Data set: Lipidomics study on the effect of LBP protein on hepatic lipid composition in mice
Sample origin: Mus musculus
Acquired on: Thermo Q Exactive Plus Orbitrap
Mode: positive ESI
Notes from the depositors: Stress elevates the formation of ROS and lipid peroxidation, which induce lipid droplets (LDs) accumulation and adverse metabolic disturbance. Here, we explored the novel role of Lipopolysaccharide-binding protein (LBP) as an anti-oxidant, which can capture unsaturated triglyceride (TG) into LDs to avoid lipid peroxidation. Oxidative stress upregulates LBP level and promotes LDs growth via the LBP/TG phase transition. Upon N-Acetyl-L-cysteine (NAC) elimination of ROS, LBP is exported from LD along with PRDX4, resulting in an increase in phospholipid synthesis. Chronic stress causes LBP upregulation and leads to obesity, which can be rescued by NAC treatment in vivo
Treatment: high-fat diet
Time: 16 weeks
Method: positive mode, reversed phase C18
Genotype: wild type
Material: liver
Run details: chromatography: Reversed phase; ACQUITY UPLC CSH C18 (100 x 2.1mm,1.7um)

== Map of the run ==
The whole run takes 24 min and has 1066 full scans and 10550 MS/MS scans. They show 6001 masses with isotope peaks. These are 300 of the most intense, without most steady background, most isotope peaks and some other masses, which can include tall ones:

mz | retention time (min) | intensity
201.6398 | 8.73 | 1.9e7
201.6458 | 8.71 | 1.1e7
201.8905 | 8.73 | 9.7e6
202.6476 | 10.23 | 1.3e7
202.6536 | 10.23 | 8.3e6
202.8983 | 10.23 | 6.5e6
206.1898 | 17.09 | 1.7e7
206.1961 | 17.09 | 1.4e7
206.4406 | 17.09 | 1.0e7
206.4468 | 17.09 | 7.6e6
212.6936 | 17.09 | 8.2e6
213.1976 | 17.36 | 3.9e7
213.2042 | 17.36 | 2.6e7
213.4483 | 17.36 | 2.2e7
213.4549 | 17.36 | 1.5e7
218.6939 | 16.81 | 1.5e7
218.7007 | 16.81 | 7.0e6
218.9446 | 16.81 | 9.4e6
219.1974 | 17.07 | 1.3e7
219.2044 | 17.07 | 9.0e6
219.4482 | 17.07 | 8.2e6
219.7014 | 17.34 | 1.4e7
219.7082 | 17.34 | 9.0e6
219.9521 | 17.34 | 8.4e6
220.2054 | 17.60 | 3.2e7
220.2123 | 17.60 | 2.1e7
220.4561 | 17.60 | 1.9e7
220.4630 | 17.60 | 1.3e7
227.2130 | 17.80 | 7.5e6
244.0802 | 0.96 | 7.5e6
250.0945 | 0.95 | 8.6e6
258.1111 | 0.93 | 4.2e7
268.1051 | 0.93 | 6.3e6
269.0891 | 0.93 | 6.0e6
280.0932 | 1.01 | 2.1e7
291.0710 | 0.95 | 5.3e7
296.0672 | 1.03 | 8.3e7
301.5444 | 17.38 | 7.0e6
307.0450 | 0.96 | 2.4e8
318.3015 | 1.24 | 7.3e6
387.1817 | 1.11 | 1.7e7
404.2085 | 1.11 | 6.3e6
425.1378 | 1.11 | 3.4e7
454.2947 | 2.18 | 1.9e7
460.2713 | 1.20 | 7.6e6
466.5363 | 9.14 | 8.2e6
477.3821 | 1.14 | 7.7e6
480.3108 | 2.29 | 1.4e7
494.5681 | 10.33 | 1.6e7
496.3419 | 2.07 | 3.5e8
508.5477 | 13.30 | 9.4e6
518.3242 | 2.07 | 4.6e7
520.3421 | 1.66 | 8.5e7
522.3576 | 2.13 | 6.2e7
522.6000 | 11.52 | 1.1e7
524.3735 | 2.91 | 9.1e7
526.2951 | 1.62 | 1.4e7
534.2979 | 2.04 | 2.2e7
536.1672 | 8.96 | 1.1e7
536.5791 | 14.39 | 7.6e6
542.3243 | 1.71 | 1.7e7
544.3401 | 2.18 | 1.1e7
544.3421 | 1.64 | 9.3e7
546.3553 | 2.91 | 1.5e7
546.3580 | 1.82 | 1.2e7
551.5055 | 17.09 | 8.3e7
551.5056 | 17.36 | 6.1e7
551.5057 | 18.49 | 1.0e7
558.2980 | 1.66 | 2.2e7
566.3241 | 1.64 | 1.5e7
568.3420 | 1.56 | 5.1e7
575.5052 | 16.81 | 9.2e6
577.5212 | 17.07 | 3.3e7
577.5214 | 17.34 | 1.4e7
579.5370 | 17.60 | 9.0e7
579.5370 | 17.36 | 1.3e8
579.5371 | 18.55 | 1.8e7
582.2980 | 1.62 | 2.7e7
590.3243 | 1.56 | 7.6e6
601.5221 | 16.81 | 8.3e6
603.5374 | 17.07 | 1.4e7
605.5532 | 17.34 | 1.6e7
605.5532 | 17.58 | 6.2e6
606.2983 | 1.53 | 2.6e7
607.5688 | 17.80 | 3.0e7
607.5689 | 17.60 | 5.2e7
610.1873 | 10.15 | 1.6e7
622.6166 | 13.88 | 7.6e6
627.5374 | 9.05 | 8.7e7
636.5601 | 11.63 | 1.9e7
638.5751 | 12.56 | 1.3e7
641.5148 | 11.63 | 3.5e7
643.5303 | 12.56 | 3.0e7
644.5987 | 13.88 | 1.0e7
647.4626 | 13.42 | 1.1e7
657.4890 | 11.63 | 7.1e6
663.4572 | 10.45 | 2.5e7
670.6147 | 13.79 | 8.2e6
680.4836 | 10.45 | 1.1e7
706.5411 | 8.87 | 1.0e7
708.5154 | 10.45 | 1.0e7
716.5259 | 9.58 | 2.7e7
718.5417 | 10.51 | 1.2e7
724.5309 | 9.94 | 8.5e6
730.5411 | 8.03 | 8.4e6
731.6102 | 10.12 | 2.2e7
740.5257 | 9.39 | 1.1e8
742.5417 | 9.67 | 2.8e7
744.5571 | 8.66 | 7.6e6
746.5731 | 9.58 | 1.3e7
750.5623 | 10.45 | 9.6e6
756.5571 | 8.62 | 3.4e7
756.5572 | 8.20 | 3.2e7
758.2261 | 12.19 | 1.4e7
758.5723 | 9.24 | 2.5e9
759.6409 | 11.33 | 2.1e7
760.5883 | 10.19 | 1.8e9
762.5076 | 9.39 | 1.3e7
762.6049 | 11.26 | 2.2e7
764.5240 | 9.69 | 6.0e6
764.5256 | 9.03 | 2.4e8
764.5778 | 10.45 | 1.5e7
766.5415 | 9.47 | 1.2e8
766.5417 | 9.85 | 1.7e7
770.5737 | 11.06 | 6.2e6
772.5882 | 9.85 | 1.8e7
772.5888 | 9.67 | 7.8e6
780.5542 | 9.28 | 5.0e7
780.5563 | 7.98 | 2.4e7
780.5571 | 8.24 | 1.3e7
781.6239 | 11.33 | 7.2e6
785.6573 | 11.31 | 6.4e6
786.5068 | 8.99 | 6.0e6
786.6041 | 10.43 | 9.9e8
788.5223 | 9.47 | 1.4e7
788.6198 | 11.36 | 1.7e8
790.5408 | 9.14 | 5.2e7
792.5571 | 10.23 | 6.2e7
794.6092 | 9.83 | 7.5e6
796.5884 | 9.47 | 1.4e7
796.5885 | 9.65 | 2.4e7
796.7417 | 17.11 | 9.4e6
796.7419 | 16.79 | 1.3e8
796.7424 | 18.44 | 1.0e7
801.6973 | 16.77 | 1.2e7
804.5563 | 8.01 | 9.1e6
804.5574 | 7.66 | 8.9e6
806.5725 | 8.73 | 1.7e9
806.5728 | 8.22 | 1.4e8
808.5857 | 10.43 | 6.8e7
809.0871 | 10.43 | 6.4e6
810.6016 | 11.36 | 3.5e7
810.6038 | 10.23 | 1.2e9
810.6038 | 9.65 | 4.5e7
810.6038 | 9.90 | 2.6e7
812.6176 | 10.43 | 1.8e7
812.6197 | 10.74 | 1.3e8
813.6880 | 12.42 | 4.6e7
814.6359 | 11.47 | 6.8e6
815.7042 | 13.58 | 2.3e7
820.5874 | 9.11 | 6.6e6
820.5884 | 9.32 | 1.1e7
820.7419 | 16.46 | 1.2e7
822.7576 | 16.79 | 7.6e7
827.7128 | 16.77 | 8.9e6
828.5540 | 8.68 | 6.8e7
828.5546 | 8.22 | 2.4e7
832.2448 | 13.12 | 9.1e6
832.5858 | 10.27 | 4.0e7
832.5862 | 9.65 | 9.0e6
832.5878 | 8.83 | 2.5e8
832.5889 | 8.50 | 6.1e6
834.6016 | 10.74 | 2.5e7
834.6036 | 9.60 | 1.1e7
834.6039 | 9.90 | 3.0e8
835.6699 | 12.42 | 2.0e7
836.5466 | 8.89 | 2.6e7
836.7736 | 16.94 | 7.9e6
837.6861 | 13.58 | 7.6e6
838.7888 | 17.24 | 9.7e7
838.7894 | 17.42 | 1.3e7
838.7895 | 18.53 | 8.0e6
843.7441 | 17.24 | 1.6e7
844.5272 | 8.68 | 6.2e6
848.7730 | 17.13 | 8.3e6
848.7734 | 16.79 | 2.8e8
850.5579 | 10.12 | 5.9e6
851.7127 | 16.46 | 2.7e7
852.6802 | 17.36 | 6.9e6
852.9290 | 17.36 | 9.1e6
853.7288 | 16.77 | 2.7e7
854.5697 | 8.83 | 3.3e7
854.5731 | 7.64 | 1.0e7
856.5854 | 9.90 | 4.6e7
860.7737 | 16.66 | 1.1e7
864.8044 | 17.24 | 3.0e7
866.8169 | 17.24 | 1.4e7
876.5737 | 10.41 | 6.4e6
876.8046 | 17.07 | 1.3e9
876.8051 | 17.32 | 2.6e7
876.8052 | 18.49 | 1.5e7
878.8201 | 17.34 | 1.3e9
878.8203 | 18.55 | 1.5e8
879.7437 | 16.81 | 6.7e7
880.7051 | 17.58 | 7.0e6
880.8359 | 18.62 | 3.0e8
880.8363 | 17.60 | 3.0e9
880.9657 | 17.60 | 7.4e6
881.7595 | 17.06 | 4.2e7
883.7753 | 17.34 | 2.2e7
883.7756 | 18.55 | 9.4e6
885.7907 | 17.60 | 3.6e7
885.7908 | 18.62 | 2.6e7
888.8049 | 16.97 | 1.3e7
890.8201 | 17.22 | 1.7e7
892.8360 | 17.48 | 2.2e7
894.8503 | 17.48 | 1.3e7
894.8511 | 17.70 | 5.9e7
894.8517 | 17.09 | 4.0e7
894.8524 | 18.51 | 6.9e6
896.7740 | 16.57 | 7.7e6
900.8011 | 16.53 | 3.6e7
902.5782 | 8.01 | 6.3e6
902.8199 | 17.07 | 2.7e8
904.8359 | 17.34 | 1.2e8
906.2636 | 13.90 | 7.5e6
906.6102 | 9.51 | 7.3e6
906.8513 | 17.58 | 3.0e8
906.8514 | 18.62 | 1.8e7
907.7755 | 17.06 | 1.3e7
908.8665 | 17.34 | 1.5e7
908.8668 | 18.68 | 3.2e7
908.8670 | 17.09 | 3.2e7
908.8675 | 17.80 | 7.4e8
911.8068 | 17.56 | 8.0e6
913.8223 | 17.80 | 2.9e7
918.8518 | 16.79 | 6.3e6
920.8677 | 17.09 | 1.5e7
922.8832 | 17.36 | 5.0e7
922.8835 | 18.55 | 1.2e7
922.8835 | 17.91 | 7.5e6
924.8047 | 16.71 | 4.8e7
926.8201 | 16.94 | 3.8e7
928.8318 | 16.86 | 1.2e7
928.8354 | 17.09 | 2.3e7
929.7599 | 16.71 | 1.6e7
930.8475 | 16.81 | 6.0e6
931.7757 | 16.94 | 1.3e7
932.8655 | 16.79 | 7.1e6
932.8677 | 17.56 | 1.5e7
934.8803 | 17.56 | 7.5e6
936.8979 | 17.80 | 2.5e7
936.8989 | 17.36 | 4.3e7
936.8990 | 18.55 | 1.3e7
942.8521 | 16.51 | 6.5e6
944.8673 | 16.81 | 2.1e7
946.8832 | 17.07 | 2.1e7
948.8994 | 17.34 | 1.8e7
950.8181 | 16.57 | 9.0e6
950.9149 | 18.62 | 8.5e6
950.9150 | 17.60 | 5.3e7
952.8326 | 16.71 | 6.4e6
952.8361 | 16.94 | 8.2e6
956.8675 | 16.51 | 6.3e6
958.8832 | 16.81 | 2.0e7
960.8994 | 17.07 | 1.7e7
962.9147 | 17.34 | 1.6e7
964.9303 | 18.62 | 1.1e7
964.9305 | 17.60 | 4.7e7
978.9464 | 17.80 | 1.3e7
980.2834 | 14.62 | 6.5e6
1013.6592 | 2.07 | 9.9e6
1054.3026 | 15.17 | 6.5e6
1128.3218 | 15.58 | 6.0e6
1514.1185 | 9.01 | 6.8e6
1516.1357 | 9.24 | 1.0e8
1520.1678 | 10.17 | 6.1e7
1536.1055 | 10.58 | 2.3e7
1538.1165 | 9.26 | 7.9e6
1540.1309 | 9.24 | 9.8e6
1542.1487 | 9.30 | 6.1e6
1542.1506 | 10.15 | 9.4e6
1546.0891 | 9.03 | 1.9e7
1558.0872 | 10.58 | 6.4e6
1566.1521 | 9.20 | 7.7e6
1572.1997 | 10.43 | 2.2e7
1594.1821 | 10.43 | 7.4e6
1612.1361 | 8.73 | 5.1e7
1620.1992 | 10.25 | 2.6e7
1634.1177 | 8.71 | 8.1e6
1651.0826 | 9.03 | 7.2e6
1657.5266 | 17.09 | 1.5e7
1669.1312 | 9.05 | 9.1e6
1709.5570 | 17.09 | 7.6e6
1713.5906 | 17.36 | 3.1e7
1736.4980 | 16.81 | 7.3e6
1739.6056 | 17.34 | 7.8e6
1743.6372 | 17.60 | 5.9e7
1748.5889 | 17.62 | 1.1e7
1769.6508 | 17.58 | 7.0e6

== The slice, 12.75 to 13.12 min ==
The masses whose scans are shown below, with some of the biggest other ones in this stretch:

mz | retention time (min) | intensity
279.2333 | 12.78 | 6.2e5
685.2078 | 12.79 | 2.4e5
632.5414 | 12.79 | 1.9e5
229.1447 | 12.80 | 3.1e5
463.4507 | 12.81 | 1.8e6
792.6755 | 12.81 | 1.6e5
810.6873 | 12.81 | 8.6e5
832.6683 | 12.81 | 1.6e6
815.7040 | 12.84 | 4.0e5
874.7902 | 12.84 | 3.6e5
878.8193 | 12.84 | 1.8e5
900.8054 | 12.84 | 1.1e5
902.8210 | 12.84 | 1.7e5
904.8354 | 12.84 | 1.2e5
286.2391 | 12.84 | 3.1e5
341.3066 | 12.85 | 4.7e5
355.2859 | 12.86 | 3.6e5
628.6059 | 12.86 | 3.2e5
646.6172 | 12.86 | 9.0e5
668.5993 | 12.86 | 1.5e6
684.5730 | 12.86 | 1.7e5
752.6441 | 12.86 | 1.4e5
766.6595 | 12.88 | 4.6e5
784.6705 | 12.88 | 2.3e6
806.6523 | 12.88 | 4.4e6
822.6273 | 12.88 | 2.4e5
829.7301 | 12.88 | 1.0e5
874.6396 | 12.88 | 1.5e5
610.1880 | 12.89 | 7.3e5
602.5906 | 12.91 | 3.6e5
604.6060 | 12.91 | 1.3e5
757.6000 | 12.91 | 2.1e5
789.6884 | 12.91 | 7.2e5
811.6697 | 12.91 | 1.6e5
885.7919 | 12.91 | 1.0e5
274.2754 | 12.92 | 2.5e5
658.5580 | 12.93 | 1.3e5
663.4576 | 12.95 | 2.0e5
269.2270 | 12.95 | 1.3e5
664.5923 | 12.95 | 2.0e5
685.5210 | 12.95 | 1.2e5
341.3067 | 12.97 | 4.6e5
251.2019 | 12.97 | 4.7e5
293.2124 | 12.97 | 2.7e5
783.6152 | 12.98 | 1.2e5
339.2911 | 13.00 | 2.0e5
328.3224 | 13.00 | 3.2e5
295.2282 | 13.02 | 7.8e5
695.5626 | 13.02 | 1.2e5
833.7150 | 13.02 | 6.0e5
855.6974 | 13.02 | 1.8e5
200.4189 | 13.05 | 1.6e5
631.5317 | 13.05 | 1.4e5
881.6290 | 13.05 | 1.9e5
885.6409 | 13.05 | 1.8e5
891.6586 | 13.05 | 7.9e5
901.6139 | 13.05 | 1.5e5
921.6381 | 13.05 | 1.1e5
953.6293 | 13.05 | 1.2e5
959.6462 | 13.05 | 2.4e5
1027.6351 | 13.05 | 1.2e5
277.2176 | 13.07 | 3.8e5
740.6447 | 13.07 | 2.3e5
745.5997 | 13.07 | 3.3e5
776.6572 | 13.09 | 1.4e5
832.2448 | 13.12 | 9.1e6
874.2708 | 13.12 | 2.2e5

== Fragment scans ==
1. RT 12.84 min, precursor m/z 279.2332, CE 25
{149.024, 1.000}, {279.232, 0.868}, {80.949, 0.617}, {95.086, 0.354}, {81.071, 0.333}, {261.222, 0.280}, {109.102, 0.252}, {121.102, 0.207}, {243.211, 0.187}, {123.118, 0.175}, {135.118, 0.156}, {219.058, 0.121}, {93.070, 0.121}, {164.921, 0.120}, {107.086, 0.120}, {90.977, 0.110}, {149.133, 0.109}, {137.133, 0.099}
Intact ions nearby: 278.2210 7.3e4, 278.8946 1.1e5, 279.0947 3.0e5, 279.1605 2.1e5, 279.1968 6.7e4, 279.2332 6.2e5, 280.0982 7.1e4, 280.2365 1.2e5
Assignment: Ion formula C18H31O2+; adduct and structure open. The spectrum may be mixed.

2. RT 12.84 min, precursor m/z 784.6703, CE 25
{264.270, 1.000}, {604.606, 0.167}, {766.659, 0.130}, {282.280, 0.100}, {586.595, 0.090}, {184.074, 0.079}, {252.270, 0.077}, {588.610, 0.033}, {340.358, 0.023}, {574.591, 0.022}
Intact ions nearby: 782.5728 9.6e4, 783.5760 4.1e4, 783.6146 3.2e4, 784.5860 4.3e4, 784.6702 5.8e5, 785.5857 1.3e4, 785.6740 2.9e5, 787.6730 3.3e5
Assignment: [M+H]+ of HexCer 18:1;O2/22:0, C46H89NO8 (rule-based lipid annotation).

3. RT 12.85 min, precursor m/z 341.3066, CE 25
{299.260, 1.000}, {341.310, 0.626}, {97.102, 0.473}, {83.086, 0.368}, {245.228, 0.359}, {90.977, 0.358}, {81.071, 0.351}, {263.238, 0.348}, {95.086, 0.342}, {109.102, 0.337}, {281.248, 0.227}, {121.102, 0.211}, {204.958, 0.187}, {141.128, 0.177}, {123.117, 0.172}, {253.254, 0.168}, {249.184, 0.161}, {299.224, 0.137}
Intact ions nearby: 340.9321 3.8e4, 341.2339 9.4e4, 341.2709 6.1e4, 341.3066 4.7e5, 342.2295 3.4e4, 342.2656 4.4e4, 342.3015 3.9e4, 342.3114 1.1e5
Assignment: Ranked ion formulas (unconfirmed): C21H41O3+ 0.76. Precursor loses C3H6 to 299.260. By mass alone: 109.102 C8H13+, 97.102 C7H13+, 95.086 C7H11+, 83.086 C6H11+, 81.071 C6H9+.

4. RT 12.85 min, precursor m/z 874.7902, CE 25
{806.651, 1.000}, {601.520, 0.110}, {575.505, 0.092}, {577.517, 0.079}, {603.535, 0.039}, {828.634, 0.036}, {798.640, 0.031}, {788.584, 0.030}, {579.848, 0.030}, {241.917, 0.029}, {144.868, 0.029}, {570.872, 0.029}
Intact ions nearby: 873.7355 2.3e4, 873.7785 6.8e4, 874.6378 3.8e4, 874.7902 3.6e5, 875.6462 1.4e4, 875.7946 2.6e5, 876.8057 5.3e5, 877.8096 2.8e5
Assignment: Tentative composition C55H104NO6+. Some main peaks are unassigned, so the spectrum may be mixed.

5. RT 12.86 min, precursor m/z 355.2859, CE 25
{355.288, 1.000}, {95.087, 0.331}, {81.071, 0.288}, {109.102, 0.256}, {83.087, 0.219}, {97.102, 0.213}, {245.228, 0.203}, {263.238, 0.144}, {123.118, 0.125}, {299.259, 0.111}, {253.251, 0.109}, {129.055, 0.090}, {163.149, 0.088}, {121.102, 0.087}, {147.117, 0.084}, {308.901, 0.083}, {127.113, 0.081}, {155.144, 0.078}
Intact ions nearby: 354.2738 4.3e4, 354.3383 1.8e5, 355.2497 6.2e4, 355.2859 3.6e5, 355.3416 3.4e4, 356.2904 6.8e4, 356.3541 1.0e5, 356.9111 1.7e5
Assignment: Ion formula C21H39O4+; adduct and structure open. A better scan would help confirm this. (p = 0.97)

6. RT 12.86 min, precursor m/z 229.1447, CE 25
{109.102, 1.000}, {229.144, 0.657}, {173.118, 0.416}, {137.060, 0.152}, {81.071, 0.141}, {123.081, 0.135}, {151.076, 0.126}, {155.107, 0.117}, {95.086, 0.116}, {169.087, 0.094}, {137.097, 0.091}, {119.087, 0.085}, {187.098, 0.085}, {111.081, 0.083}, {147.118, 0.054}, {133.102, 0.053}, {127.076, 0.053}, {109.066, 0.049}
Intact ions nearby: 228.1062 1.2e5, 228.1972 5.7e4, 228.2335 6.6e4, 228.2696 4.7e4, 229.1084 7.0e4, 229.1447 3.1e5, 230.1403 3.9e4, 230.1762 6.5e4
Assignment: Ion C12H21O4+, likely [M+H]+ of C12H20O4; structure open. (p = 0.76)

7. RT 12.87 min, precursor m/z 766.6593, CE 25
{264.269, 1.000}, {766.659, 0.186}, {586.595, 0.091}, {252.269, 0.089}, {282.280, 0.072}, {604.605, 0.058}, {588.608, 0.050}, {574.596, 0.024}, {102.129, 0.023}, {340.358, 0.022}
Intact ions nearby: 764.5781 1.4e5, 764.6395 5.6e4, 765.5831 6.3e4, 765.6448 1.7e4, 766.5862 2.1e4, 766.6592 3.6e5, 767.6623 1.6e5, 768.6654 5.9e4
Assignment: Comes out with scan 2, and the two masses fit one molecule, C46H89NO8, as [M+H]+ there and [M+H-H2O]+ here. That would make the ion C46H88NO7+.

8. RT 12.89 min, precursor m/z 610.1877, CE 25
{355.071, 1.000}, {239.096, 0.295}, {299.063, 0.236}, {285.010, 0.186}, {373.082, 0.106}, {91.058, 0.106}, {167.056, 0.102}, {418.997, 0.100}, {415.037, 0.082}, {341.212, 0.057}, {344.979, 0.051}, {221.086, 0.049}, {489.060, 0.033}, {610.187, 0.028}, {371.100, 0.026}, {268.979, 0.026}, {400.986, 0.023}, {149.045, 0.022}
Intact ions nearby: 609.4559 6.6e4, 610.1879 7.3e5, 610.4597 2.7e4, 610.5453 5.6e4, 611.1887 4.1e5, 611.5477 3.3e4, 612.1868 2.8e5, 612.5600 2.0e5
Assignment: Likely siloxane background ion. (p = 0.95)

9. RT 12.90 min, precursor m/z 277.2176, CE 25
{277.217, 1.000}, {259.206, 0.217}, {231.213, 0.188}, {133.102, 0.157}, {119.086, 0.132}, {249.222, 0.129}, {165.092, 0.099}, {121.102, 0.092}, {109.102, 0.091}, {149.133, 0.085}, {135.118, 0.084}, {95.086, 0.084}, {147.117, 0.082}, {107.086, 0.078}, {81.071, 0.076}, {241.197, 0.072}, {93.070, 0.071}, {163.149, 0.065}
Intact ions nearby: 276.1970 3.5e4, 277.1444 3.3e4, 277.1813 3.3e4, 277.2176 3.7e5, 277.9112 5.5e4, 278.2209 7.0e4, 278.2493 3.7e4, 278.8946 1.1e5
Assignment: Precursor loses 2 H2O to 241.197, CH2O2 to 231.213. By mass alone: 135.118 C10H15+, 133.102 C10H13+, 121.102 C9H13+, 119.086 C9H11+, 109.102 C8H13+.

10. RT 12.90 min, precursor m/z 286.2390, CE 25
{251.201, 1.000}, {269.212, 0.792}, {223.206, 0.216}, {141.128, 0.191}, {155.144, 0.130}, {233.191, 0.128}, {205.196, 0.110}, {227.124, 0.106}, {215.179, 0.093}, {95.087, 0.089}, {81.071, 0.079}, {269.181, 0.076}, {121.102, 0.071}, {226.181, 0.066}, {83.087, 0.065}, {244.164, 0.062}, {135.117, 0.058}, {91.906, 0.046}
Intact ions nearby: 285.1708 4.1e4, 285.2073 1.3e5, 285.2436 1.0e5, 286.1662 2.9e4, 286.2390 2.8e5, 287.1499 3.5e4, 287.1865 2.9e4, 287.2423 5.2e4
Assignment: Ion C16H32NO3+, likely [M+NH4]+ of C16H28O3; structure open. (p = 0.86)

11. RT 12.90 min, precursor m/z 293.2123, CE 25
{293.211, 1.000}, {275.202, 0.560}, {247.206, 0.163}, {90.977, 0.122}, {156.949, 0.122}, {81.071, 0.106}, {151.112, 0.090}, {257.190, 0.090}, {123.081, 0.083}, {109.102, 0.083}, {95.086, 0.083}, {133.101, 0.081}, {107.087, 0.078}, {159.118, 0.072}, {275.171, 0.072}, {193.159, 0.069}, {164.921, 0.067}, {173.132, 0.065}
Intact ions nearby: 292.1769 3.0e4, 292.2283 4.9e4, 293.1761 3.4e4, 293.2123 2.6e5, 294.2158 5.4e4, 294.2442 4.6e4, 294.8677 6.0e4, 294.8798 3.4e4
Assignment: Precursor loses H2O to 275.202, CH2O2 to 247.206. By mass alone: 159.118 C12H15+, 109.102 C8H13+, 107.087 C8H11+, 95.086 C7H11+, 81.071 C6H9+.

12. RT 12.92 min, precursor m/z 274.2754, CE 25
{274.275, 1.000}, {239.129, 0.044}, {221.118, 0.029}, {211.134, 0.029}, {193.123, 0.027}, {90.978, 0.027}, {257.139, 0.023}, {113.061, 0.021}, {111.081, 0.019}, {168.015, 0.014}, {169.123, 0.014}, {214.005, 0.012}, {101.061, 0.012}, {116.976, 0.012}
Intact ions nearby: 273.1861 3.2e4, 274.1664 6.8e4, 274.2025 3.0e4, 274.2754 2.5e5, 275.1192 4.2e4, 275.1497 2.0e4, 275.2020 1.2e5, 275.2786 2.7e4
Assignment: Tentative composition C16H36NO2+.

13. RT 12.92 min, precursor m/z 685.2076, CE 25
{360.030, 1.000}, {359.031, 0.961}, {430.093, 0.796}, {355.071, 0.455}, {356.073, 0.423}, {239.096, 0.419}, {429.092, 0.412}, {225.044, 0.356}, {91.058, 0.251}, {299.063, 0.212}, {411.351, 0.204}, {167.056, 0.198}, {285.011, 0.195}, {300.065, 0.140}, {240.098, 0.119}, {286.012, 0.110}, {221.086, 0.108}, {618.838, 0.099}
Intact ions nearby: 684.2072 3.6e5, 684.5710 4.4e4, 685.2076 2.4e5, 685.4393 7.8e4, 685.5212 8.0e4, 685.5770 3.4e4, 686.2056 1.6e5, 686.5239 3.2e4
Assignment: Likely siloxane background ion. (p = 0.95)

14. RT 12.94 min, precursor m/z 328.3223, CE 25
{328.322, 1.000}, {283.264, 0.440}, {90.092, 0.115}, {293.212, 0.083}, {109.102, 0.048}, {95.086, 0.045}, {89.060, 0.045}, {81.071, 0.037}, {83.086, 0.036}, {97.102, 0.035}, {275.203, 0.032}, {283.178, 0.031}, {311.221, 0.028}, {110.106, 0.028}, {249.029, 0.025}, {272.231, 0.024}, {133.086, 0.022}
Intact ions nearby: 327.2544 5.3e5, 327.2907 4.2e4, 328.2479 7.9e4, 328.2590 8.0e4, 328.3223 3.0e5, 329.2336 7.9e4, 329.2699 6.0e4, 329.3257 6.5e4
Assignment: Ion formula C20H42NO2+; adduct and structure open.

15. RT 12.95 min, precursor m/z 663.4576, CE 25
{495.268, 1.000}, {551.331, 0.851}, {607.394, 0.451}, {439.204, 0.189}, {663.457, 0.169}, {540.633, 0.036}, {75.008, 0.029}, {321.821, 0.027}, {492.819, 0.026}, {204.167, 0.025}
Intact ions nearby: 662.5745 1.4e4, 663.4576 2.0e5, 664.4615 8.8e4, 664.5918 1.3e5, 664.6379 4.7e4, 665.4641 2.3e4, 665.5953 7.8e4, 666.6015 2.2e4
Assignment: Tentatively Tris(2,4-di-tert-butylphenyl)phosphate, CC(C)(C)c1ccc(OP(=O)(Oc2ccc(C(C)(C)C)cc2C(C)(C)C)Oc2ccc(C(C)(C)C)cc2C(C)(C)C)c(C(C)(C)C)c1 (C42H63O4P, [M+H]+).

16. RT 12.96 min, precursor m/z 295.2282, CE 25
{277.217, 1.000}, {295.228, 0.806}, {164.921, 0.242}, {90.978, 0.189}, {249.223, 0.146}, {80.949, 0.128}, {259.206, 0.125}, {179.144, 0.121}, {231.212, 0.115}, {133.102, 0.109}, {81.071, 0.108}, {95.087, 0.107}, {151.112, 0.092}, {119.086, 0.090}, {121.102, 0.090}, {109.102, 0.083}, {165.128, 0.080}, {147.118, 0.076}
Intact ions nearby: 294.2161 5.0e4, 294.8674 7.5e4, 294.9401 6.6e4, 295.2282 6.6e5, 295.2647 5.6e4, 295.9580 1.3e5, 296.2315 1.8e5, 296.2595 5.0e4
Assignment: Ion formula C18H31O3+; adduct and structure open.

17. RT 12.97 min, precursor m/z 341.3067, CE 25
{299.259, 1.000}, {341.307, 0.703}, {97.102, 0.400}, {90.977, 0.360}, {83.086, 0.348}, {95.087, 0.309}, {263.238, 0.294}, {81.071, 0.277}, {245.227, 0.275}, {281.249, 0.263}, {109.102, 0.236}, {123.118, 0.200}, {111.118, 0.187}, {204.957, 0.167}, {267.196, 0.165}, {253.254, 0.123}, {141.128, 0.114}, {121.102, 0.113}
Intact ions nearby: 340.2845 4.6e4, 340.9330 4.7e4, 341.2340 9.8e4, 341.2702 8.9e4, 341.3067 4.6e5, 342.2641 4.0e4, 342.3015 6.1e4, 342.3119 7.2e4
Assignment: Ion C21H41O3+, likely [M+H]+ of C21H40O3; structure open. (p = 0.82)

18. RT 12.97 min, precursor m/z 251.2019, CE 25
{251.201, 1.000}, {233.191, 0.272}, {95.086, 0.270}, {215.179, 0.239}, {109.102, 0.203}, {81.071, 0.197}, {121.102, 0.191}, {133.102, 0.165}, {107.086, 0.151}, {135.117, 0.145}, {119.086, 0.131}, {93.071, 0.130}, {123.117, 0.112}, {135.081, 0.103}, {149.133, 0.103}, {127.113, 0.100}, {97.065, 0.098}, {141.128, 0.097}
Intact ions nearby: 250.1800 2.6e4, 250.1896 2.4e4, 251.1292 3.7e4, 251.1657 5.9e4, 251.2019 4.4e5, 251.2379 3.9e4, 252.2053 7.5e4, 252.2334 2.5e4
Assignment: Ion formula C16H27O2+; adduct and structure open. (p = 1.00)

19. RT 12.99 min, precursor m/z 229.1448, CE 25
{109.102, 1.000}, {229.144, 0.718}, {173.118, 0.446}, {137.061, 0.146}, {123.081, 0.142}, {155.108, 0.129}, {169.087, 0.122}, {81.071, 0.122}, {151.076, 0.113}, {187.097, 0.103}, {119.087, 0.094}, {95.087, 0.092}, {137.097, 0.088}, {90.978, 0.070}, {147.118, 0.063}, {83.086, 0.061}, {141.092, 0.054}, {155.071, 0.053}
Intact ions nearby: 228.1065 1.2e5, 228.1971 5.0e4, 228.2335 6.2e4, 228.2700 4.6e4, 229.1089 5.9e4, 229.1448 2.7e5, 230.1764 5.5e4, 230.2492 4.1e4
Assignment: Ion C12H21O4+, likely [M+H]+ of C12H20O4; structure open. (p = 0.76)

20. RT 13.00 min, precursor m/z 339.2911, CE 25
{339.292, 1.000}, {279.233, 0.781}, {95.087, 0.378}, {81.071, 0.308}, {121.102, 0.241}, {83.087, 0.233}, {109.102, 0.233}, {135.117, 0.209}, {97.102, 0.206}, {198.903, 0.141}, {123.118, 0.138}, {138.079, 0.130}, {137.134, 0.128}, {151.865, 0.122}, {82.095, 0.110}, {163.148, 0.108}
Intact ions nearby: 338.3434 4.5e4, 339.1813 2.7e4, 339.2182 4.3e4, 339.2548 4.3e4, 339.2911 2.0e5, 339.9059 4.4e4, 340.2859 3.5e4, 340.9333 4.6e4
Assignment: Ion formula C21H39O3+; adduct and structure open. Possibly formed in the source. (p = 1.00)

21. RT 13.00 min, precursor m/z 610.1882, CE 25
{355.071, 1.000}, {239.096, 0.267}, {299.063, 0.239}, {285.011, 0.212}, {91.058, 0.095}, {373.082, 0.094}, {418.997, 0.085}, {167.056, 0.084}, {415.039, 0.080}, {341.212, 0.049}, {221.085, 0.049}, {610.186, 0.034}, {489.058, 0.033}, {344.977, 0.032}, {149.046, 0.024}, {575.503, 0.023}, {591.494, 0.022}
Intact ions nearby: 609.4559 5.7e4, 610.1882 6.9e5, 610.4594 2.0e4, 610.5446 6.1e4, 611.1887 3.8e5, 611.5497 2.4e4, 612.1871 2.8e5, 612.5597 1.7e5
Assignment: Likely siloxane background ion. (p = 0.95)

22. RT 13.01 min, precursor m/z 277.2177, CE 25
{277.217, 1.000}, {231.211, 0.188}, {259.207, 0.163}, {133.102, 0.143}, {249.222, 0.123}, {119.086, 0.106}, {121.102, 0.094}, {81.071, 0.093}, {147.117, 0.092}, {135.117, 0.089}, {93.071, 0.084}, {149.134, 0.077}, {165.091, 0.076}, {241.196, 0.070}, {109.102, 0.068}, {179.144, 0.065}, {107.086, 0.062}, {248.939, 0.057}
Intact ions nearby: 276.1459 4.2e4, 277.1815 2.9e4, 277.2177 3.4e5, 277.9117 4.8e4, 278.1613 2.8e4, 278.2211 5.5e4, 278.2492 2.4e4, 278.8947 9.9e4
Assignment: Precursor loses H2O to 259.207, 2 H2O to 241.196. By mass alone: 147.117 C11H15+, 133.102 C10H13+, 121.102 C9H13+, 119.086 C9H11+, 81.071 C6H9+.

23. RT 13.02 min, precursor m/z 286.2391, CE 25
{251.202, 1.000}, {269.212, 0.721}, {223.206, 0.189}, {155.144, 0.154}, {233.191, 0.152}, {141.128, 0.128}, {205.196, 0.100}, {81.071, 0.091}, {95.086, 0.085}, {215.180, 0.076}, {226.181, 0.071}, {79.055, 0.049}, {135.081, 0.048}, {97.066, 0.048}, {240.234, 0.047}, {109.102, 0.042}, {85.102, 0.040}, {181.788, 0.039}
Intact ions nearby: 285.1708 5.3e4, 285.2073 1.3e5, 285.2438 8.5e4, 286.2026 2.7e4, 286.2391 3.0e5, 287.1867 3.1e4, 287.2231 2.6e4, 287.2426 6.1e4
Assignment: Ion C16H32NO3+, likely [M+NH4]+ of C16H28O3; structure open.

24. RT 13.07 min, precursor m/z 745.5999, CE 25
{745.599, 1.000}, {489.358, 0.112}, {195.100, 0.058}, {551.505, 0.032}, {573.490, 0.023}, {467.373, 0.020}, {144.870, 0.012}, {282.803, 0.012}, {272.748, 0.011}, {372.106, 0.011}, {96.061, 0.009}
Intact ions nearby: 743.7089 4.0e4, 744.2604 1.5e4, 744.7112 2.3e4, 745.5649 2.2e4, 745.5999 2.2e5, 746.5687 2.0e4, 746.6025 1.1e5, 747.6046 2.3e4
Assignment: Ion C44H82NaO7+, likely [M+Na]+ of C44H82O7; structure open. (p = 0.70). Class: Glycerolipids.
Ranked candidates for C44H82O7 [M+Na]+: CCCCCCCCCCCCCCCC(=O)OCC(COC(=O)CCCCCCCCCCCCCCC)OC(=O)CC(C)C(C)C(C)C=O: 0.11; something else: 0.89

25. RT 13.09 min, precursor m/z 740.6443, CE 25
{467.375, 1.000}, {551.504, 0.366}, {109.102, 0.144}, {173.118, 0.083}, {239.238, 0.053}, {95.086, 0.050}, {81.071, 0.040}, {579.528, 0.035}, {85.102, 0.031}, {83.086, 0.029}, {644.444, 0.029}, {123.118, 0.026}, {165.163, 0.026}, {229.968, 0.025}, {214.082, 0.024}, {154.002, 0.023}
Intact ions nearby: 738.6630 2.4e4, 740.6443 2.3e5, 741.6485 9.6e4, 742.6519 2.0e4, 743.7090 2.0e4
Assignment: Elutes with scan 24, and the two masses fit one molecule, C44H82O7, as [M+Na]+ there and [M+NH4]+ here. So this ion is probably C44H86NO7+.

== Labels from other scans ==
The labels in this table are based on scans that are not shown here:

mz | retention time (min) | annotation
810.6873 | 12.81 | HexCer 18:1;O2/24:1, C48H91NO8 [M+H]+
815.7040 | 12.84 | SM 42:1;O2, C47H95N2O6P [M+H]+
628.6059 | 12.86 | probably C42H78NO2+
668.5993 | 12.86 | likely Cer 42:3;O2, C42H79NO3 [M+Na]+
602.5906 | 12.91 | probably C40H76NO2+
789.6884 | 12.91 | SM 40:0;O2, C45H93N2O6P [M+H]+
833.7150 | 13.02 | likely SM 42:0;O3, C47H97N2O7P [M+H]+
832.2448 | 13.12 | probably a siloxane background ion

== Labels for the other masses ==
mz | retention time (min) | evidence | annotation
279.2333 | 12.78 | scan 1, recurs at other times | probably C18H31O2+ (the spectrum may be mixed) (perhaps background, or a peak's tail)
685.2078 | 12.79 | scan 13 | probably a siloxane background ion
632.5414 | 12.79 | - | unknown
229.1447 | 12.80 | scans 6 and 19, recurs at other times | probably C12H20O4 [M+H]+ (perhaps background, or a peak's tail)
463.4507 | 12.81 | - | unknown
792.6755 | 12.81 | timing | probably [M+H-H2O]+ of the molecule that gives 810.6873 (HexCer 18:1;O2/24:1)
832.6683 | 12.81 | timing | probably [M+Na]+ of the molecule that gives 810.6873 (HexCer 18:1;O2/24:1)
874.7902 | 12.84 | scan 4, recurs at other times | tentatively C55H104NO6+ (the spectrum may be mixed) (perhaps background, or a peak's tail)
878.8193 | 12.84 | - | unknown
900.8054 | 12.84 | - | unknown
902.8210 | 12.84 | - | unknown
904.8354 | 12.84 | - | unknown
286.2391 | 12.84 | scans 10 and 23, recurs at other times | probably C16H28O3 [M+NH4]+ (perhaps background, or a peak's tail)
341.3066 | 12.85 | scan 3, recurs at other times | unknown (perhaps background, or a peak's tail)
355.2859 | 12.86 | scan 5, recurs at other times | probably C21H39O4+ (perhaps background, or a peak's tail)
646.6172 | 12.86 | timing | probably [M+H]+ of the molecule that gives 668.5993 (likely Cer 42:3;O2)
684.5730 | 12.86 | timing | probably [M+K]+ of the molecule that gives 668.5993 (likely Cer 42:3;O2)
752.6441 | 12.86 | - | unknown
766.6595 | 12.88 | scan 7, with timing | probably [M+H-H2O]+ of the molecule that gives 784.6705 (HexCer 18:1;O2/22:0)
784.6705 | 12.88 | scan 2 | HexCer 18:1;O2/22:0, C46H89NO8 [M+H]+
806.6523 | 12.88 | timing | probably [M+Na]+ of the molecule that gives 784.6705 (HexCer 18:1;O2/22:0)
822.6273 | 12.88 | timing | probably [M+K]+ of the molecule that gives 784.6705 (HexCer 18:1;O2/22:0)
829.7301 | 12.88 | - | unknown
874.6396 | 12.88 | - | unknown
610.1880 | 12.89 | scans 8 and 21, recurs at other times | probably a siloxane background ion (perhaps background, or a peak's tail)
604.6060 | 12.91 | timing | probably an in-source fragment of the molecule that gives 784.6705 (HexCer 18:1;O2/22:0)
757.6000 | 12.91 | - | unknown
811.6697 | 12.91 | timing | probably [M+Na]+ of the molecule that gives 789.6884 (SM 40:0;O2)
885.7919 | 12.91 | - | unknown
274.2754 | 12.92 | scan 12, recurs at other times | tentatively C16H36NO2+ (perhaps background, or a peak's tail)
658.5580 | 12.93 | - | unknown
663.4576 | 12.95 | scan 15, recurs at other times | tentatively Tris(2,4-di-tert-butylphenyl)phosphate, C42H63O4P [M+H]+, usually a lab contaminant (perhaps background, or a peak's tail)
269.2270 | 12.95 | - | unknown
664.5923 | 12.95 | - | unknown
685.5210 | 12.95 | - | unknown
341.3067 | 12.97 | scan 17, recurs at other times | probably C21H40O3 [M+H]+ (perhaps background, or a peak's tail)
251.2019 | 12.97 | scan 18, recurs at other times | C16H27O2+ (perhaps background, or a peak's tail)
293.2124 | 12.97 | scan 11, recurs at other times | unknown (perhaps background, or a peak's tail)
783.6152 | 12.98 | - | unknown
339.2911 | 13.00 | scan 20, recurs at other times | C21H39O3+ (perhaps background, or a peak's tail)
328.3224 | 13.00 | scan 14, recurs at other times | probably C20H42NO2+ (perhaps background, or a peak's tail)
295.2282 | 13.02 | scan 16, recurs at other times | probably C18H31O3+ (perhaps background, or a peak's tail)
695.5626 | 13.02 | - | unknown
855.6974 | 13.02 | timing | probably [M+Na]+ of the molecule that gives 833.7150 (likely SM 42:0;O3)
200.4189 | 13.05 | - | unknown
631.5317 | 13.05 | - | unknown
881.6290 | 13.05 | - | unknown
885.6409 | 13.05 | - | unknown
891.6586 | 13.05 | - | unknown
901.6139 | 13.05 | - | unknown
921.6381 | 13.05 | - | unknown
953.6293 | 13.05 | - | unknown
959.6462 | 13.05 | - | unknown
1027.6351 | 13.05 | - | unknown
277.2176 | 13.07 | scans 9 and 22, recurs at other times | unknown (perhaps background, or a peak's tail)
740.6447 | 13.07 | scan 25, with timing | probably [M+NH4]+ of the molecule that gives 745.5997 (C44H82O7)
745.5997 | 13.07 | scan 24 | probably C44H82O7 [M+Na]+
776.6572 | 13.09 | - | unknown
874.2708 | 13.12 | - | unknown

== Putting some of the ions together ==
- At 12.81 min, 3 masses probably come from one molecule, HexCer 18:1;O2/24:1 (C48H91NO8): 810.6873 [M+H]+, 832.6683 [M+Na]+ and 792.6755 [M+H-H2O]+.
- At 12.86 min, 3 masses probably come from one molecule, likely Cer 42:3;O2 (C42H79NO3): 668.5993 [M+Na]+, 646.6172 [M+H]+ and 684.5730 [M+K]+.
- At 12.88 min, 5 masses probably come from one molecule, HexCer 18:1;O2/22:0 (C46H89NO8): 784.6705 [M+H]+, 806.6523 [M+Na]+, 822.6273 [M+K]+, 766.6595 [M+H-H2O]+ and 604.6060 fragment.
- At 12.91 min, 2 masses probably come from one molecule, SM 40:0;O2 (C45H93N2O6P): 789.6884 [M+H]+ and 811.6697 [M+Na]+.
- At 13.02 min, 2 masses probably come from one molecule, likely SM 42:0;O3 (C47H97N2O7P): 833.7150 [M+H]+ and 855.6974 [M+Na]+.
- At 13.07 min, 2 masses probably come from one molecule, C44H82O7: 745.5997 [M+Na]+ and 740.6447 [M+NH4]+.